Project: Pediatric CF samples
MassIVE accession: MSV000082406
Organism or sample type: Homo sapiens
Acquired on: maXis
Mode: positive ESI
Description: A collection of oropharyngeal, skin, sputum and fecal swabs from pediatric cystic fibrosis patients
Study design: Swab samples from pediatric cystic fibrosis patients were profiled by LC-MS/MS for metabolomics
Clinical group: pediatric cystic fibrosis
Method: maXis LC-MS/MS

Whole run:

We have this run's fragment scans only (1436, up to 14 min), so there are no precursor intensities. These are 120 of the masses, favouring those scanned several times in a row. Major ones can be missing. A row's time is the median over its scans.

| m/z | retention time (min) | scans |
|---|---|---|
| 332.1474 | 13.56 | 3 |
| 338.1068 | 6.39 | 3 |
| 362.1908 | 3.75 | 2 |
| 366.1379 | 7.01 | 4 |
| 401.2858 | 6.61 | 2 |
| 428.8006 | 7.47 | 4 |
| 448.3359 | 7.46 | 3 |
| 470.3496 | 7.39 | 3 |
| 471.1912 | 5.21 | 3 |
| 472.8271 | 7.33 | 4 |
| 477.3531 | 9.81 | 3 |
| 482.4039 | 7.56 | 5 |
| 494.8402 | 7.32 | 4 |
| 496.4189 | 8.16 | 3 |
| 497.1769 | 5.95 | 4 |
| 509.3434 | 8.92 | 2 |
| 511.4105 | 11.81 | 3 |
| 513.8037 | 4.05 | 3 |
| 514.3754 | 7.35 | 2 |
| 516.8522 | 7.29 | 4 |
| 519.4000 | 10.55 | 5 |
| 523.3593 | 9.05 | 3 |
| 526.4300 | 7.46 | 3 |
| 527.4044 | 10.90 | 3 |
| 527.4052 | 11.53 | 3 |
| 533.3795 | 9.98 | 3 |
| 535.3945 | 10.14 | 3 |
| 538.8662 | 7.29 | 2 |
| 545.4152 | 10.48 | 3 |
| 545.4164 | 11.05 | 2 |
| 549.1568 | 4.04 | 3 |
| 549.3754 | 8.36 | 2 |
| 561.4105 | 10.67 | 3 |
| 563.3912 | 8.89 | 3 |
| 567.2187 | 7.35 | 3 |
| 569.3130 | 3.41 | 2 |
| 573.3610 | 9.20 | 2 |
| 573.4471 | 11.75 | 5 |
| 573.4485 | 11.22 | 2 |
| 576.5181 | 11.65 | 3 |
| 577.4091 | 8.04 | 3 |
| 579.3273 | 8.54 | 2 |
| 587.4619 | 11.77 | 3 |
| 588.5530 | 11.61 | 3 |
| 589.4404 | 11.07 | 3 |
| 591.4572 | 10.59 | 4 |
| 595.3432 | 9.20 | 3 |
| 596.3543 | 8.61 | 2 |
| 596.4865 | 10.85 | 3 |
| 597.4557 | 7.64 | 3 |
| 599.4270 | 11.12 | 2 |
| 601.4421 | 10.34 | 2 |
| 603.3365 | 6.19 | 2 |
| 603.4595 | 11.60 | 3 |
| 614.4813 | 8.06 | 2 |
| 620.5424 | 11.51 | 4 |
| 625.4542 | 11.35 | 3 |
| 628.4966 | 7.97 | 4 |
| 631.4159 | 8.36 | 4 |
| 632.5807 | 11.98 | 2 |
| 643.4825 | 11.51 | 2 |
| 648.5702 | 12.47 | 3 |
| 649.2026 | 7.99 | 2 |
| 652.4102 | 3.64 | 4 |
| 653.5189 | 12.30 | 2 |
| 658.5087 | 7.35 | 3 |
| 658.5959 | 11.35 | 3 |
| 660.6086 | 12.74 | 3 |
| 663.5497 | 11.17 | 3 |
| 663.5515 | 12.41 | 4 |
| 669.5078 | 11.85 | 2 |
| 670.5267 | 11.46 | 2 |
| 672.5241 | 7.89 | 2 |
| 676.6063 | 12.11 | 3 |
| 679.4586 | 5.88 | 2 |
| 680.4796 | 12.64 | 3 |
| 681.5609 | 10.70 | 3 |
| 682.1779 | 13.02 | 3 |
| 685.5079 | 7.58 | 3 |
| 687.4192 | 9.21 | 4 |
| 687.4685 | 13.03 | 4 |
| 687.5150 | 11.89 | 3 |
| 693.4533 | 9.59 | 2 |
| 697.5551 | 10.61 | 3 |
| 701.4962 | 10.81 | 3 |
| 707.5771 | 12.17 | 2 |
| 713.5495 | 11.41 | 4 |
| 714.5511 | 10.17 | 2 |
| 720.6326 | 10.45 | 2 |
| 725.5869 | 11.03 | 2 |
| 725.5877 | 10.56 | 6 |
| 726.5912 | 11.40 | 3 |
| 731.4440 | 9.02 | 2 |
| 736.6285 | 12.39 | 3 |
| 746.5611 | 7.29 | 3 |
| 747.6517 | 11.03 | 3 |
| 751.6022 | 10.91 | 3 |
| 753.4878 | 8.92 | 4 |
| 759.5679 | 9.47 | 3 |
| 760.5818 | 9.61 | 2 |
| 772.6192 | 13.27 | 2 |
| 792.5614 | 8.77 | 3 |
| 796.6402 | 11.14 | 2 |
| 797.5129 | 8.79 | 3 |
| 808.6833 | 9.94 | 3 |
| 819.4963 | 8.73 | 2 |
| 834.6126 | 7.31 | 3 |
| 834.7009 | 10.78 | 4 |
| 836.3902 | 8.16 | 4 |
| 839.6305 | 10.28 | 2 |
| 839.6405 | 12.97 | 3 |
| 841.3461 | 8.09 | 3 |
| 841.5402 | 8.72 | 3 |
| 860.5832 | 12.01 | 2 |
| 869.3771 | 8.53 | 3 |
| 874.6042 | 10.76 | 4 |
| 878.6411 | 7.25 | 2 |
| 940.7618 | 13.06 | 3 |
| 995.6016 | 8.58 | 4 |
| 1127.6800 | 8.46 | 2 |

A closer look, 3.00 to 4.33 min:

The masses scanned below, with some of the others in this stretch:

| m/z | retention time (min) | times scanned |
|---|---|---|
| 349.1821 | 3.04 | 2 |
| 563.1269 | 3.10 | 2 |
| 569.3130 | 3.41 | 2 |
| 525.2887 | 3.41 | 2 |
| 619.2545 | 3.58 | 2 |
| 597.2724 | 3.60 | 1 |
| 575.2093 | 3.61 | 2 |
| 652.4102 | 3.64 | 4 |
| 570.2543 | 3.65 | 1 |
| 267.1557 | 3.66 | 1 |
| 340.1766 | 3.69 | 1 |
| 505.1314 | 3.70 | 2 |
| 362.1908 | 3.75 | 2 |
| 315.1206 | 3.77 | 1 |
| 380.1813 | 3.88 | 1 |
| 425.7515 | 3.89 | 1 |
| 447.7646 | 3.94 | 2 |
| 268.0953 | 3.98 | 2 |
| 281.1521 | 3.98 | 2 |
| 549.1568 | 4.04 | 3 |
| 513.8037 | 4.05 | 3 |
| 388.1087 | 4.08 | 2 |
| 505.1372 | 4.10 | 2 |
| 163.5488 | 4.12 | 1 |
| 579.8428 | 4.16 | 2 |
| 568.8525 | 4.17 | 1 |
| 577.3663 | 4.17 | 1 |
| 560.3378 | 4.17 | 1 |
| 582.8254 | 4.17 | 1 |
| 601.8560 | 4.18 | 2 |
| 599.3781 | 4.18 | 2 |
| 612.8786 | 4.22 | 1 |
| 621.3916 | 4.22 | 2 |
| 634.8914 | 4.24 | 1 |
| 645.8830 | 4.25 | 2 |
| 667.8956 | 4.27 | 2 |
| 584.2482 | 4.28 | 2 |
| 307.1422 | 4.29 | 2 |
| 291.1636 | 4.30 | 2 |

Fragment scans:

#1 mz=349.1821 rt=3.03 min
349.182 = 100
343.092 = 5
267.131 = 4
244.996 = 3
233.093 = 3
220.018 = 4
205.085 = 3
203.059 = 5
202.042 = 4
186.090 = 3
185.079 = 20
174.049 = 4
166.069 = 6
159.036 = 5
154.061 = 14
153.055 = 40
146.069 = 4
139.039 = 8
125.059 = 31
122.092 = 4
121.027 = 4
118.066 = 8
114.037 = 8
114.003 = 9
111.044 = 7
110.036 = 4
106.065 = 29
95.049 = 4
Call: Tentatively heptaethylene glycol, OCCOCCOCCOCCOCCOCCOCCO (C14H30O8, [M+Na]+). Another ion of the same compound would help confirm this. (p = 0.53).
Assigned peaks: 95.049: C6H7O+; 111.044: C6H7O2+; 125.059: C7H9O2+; 139.039: C7H7O3+; 153.055: C8H9O3+; 154.061: C8H10O3+•; 185.079: C9H13O4+; 349.182: C14H30NaO8+ precursor

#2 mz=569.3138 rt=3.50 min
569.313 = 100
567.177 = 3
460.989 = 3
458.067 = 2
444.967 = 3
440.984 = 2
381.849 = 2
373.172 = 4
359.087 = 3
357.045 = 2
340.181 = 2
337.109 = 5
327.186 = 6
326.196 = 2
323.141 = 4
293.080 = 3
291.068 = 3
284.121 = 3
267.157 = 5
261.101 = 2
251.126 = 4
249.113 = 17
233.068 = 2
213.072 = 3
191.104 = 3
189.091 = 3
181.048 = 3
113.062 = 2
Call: Tentative composition C24H50NaO13+. Another ion of the same compound would help confirm this.

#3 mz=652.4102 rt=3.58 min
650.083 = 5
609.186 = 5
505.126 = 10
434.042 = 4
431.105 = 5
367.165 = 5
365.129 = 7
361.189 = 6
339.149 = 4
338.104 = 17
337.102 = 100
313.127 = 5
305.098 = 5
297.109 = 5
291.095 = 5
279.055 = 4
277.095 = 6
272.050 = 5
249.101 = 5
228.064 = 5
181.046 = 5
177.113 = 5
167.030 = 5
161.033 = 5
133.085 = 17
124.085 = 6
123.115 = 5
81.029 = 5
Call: Tentative composition C28H62NO15+. This scan alone may not settle the call.

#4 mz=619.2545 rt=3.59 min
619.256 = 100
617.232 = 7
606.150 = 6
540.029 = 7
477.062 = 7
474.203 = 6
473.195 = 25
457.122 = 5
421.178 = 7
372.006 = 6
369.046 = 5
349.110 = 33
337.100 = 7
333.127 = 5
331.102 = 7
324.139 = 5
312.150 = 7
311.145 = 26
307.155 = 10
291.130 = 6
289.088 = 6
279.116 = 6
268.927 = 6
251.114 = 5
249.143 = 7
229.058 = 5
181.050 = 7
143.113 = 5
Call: Tentative composition C26H44NaO15+. This scan alone may not settle the call.

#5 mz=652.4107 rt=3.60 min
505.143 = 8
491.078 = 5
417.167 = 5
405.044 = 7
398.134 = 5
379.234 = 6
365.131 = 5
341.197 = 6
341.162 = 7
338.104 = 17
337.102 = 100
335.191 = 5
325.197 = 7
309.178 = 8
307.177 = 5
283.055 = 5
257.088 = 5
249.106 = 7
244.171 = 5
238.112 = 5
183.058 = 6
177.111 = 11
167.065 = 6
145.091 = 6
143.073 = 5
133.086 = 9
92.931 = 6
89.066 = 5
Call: Tentative composition C28H62NO15+. This scan alone may not settle the call.

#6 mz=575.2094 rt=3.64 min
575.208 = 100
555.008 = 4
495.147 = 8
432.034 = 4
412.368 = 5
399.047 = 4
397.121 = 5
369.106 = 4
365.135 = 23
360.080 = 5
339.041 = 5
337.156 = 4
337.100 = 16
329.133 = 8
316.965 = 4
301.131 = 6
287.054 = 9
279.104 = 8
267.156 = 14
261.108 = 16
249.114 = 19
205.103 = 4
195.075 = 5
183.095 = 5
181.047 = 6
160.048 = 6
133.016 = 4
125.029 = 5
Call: Tentative composition C27H36NaO12+. This scan alone may not settle the call.

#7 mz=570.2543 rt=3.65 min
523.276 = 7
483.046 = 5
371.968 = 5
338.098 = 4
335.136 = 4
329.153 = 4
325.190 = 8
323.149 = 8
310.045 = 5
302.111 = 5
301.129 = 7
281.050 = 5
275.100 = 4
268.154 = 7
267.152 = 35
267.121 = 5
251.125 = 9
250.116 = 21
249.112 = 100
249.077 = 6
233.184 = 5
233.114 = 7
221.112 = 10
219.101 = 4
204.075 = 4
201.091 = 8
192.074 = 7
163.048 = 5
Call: Tentatively Lyoniside, COc1cc(C2c3c(cc(OC)c(O)c3OC)CC(CO)C2COC2OCC(O)C(O)C2O)cc(OC)c1O or a related isomer (C27H36O12, [M+NH4]+). (p = 0.61).
Structure candidates for C27H36O12 [M+NH4]+, most likely first: Lyoniside, COc1cc(C2c3c(cc(OC)c(O)c3OC)CC(CO)C2COC2OCC(O)C(O)C2O)cc(OC)c1O, p=0.18; COc1cc(C2c3c(cc(OC)c(O)c3OC)CC(COC3C(O)OCC(O)C3O)C2CO)cc(OC)c1O, p=0.04; COc1cc(C2c3c(cc(OC)c(OC4OCC(O)C(O)C4O)c3OC)CC(CO)C2CO)cc(OC)c1O, p=0.04; something else, p=0.74
Assigned peaks: 201.091: C13H13O2+; 219.101: C13H15O3+; 249.112: C14H17O4+; 267.121: C14H19O5+; 281.050: C9H13O10+; 323.149: C17H23O6+

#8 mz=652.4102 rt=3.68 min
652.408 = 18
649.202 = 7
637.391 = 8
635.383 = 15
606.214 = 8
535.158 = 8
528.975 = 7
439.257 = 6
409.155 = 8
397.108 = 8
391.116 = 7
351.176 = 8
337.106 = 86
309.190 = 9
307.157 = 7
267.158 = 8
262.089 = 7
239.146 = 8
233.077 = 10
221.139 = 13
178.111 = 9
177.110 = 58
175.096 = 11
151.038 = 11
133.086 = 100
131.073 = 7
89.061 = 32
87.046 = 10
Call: Tentatively HO-PEG14-OH, OCCOCCOCCOCCOCCOCCOCCOCCOCCOCCOCCOCCOCCOCCO (C28H58O15, [M+NH4]+).

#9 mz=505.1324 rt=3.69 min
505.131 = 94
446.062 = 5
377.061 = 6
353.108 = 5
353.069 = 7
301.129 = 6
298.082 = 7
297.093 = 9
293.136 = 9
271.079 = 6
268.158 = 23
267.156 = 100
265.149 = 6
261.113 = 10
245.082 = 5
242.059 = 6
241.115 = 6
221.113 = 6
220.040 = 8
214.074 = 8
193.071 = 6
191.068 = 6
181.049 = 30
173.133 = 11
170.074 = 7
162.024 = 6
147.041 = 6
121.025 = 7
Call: Tentative composition C22H26NaO12+. This scan alone may not settle the call.

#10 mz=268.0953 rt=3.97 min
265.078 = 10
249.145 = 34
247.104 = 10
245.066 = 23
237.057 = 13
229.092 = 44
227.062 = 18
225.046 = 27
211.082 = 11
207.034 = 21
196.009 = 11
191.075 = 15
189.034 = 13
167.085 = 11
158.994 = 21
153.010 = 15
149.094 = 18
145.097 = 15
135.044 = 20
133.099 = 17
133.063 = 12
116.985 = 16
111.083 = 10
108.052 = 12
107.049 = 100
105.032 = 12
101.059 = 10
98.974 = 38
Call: Tentative composition C16H14NO3+. This scan alone may not settle the call. Some main peaks are unassigned, so the spectrum may be mixed.

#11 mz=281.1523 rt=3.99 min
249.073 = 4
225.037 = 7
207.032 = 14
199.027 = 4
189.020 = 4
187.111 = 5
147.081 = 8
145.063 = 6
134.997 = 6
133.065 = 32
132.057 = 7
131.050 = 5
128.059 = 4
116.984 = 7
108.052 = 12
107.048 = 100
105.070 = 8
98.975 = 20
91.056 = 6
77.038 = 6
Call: Ion formula C19H21O2+; adduct and structure open. (p = 0.99).
Structure candidates, most likely first: 4-[7-(4-hydroxyphenyl)hepta-1,6-dienyl]phenol, Oc1ccc(C=CCCCC=Cc2ccc(O)cc2)cc1 as [M+H]+, p=0.07; 1,7-bis(4-hydroxyphenyl)-(6E)-6-hepten-3-ol, Oc1ccc(C=CCCC(O)CCc2ccc(O)cc2)cc1 as [M+H-H2O]+, p=0.05; something else, p=0.88
Assigned peaks: 77.038: C6H5+; 105.070: C8H9+ (C11H12O2 lost); 107.048: C7H7O+ (C12H14O lost); 133.065: C9H9O+ (C10H12O lost); 147.081: C10H11O+ (C9H10O lost); 187.111: C13H15O+ (C6H6O lost)

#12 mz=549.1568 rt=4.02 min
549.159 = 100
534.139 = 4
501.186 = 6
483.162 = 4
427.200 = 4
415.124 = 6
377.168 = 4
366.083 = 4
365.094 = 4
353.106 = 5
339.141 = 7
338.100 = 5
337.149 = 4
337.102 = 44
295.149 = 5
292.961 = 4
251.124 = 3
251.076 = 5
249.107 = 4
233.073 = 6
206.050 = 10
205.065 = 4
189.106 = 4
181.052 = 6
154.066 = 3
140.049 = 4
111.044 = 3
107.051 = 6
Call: Ion formula C24H30NaO13+; adduct and structure open. Another ion of the same compound would help confirm this.

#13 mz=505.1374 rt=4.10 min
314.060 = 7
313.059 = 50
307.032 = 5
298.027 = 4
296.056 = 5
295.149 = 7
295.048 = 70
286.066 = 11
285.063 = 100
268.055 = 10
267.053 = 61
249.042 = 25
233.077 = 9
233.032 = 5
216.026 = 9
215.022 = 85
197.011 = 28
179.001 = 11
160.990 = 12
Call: Tentative formulas, best first: C22H25N4O8S+ 0.09.

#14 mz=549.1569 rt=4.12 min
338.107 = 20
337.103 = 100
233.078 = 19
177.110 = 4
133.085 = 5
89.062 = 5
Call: Tentative composition C24H30NaO13+. Another ion of the same compound would help confirm this. (p = 0.60).
Assigned peaks: 133.085: C6H13O3+; 233.078: C11H14NaO4+; 337.103: C18H18NaO5+

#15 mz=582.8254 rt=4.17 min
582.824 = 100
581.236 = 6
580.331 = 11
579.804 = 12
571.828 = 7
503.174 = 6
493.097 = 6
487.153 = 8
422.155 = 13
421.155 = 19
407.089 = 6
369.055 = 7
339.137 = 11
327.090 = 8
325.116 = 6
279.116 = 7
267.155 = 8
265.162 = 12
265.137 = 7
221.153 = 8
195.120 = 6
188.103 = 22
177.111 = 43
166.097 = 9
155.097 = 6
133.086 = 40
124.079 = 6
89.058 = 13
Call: Fragments with one fitting formula: 166.097 C8H12N3O+, 133.086 C6H13O3+. Often a marker: 133.086 (polyethylene glycol unit); isomers are possible.

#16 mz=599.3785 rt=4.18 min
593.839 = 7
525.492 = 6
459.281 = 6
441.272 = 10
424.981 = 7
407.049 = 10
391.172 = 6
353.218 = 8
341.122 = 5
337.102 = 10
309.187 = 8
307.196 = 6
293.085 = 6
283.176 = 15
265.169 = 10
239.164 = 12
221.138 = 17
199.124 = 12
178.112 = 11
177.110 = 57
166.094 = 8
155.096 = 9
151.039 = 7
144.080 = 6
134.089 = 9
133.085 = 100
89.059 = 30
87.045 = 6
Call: Tentative composition C32H55O10+. This scan alone may not settle the call. (p = 0.77).
Assigned peaks: 89.059: C4H9O2+; 133.085: C6H13O3+; 151.039: C8H7O3+; 221.138: C10H21O5+; 239.164: C14H23O3+; 283.176: C12H27O7+; 293.085: C11H17O9+; 341.122: C16H21O8+

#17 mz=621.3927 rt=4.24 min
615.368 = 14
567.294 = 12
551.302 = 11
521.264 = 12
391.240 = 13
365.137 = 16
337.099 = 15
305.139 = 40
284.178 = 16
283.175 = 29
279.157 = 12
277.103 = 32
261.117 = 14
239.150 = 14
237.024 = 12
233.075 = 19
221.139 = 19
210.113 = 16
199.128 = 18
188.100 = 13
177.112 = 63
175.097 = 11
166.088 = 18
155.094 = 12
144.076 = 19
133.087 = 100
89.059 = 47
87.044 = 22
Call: Fragments with one fitting formula: 144.076 C5H10N3O2+, 89.059 C4H9O2+, 87.044 C4H7O2+. Often a marker: 89.059 (polyethylene glycol unit); isomers are possible.

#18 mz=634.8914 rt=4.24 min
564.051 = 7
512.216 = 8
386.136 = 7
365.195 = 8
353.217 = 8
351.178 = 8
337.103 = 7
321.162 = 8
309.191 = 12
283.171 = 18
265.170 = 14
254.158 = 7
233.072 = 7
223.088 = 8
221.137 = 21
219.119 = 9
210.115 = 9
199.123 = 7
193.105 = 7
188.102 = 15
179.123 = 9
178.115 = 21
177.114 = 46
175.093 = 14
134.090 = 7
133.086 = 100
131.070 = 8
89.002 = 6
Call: Fragments with one fitting formula: 133.086 C6H13O3+, 131.070 C6H11O3+. Often a marker: 133.086 (polyethylene glycol unit); isomers are possible.

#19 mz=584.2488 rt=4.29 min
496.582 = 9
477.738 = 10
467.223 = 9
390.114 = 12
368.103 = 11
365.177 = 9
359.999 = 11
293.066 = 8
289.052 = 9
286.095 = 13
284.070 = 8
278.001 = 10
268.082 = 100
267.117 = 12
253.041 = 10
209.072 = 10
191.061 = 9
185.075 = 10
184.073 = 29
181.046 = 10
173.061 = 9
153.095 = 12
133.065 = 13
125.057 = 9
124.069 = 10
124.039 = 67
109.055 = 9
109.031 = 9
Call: C31H38NO10+; most likely C31H37NO10 as [M+H]+. No structure assigned. This scan alone may not settle the call. (p = 0.86).
Structure candidates for C31H37NO10 [M+H]+, most likely first: O=C(OCC1OC(OC(CCc2ccc(O)cc2)CC(O)CCc2ccc(O)cc2)C(O)C(O)C1O)c1cccnc1 (in silico), p=0.16; something else, p=0.84
Assigned peaks: 124.039: C6H6NO2+; 133.065: C9H9O+; 267.117: C21H15+; 268.082: C12H14NO6+; 284.070: C19H10NO2+

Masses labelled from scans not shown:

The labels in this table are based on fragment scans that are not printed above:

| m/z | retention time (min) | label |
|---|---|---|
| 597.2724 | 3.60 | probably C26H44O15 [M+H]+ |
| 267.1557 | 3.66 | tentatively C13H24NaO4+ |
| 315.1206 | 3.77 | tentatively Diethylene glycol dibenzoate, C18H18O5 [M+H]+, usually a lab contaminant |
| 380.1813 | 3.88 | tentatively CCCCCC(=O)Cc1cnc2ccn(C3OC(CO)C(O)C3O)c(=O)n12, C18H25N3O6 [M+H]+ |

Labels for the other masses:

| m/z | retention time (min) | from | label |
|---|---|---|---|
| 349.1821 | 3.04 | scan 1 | tentatively heptaethylene glycol, C14H30O8 [M+Na]+, usually a lab contaminant |
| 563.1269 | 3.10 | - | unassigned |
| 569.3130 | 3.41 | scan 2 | tentatively C24H50NaO13+, in a PEG-type series, so probably a contaminant |
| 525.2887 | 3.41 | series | likely a PEG-type polymer or detergent, one of a series 44.026 Da apart in neutral mass |
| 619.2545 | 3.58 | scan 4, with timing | probably [M+Na]+ of the molecule that gives 597.2724 (C26H44O15) |
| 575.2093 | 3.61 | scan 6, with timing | probably [M+Na]+ of the molecule that gives 570.2543 (tentatively Lyoniside or an isomer) |
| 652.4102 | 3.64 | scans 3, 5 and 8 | tentatively HO-PEG14-OH, C28H58O15 [M+NH4]+, usually a lab contaminant |
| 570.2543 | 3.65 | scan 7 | tentatively Lyoniside or an isomer, C27H36O12 [M+NH4]+ |
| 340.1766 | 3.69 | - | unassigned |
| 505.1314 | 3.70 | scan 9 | tentatively C22H26NaO12+ |
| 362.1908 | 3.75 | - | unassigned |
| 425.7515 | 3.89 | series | likely a PEG-type polymer or detergent, one of a series 44.026 Da apart in neutral mass |
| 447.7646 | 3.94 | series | likely a PEG-type polymer or detergent, one of a series 44.026 Da apart in neutral mass |
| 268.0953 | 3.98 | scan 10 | tentatively C16H14NO3+ (the spectrum may be mixed) |
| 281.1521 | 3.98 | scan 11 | C19H21O2+ |
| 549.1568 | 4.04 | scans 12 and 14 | probably C24H30NaO13+ |
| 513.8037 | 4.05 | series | likely a PEG-type polymer or detergent, one of a series 44.026 Da apart in neutral mass |
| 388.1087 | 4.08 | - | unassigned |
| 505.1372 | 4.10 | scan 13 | unassigned |
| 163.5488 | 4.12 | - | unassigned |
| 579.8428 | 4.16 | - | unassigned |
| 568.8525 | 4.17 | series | likely a PEG-type polymer or detergent, one of a series 44.026 Da apart in neutral mass |
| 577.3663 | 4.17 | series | likely a PEG-type polymer or detergent, one of a series 44.026 Da apart in neutral mass |
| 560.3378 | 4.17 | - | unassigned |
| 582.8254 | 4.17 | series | likely a PEG-type polymer or detergent, one of a series 44.026 Da apart in neutral mass |
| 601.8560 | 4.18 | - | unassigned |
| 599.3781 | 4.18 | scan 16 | tentatively C32H55O10+, in a PEG-type series, so probably a contaminant |
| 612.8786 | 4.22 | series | likely a PEG-type polymer or detergent, one of a series 44.026 Da apart in neutral mass |
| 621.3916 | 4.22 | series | likely a PEG-type polymer or detergent, one of a series 44.026 Da apart in neutral mass |
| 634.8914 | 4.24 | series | likely a PEG-type polymer or detergent, one of a series 44.026 Da apart in neutral mass |
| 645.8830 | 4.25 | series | likely a PEG-type polymer or detergent, one of a series 44.026 Da apart in neutral mass |
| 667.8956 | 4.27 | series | likely a PEG-type polymer or detergent, one of a series 44.026 Da apart in neutral mass |
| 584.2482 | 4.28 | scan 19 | probably C31H37NO10 [M+H]+ |
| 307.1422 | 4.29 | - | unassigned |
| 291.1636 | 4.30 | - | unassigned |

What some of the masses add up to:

- At 3.60 min, 2 masses probably come from one molecule, C26H44O15: 597.2724 [M+H]+ and 619.2545 [M+Na]+.
- At 3.65 min, 2 masses probably come from one molecule, tentatively Lyoniside or an isomer (C27H36O12): 570.2543 [M+NH4]+ and 575.2093 [M+Na]+.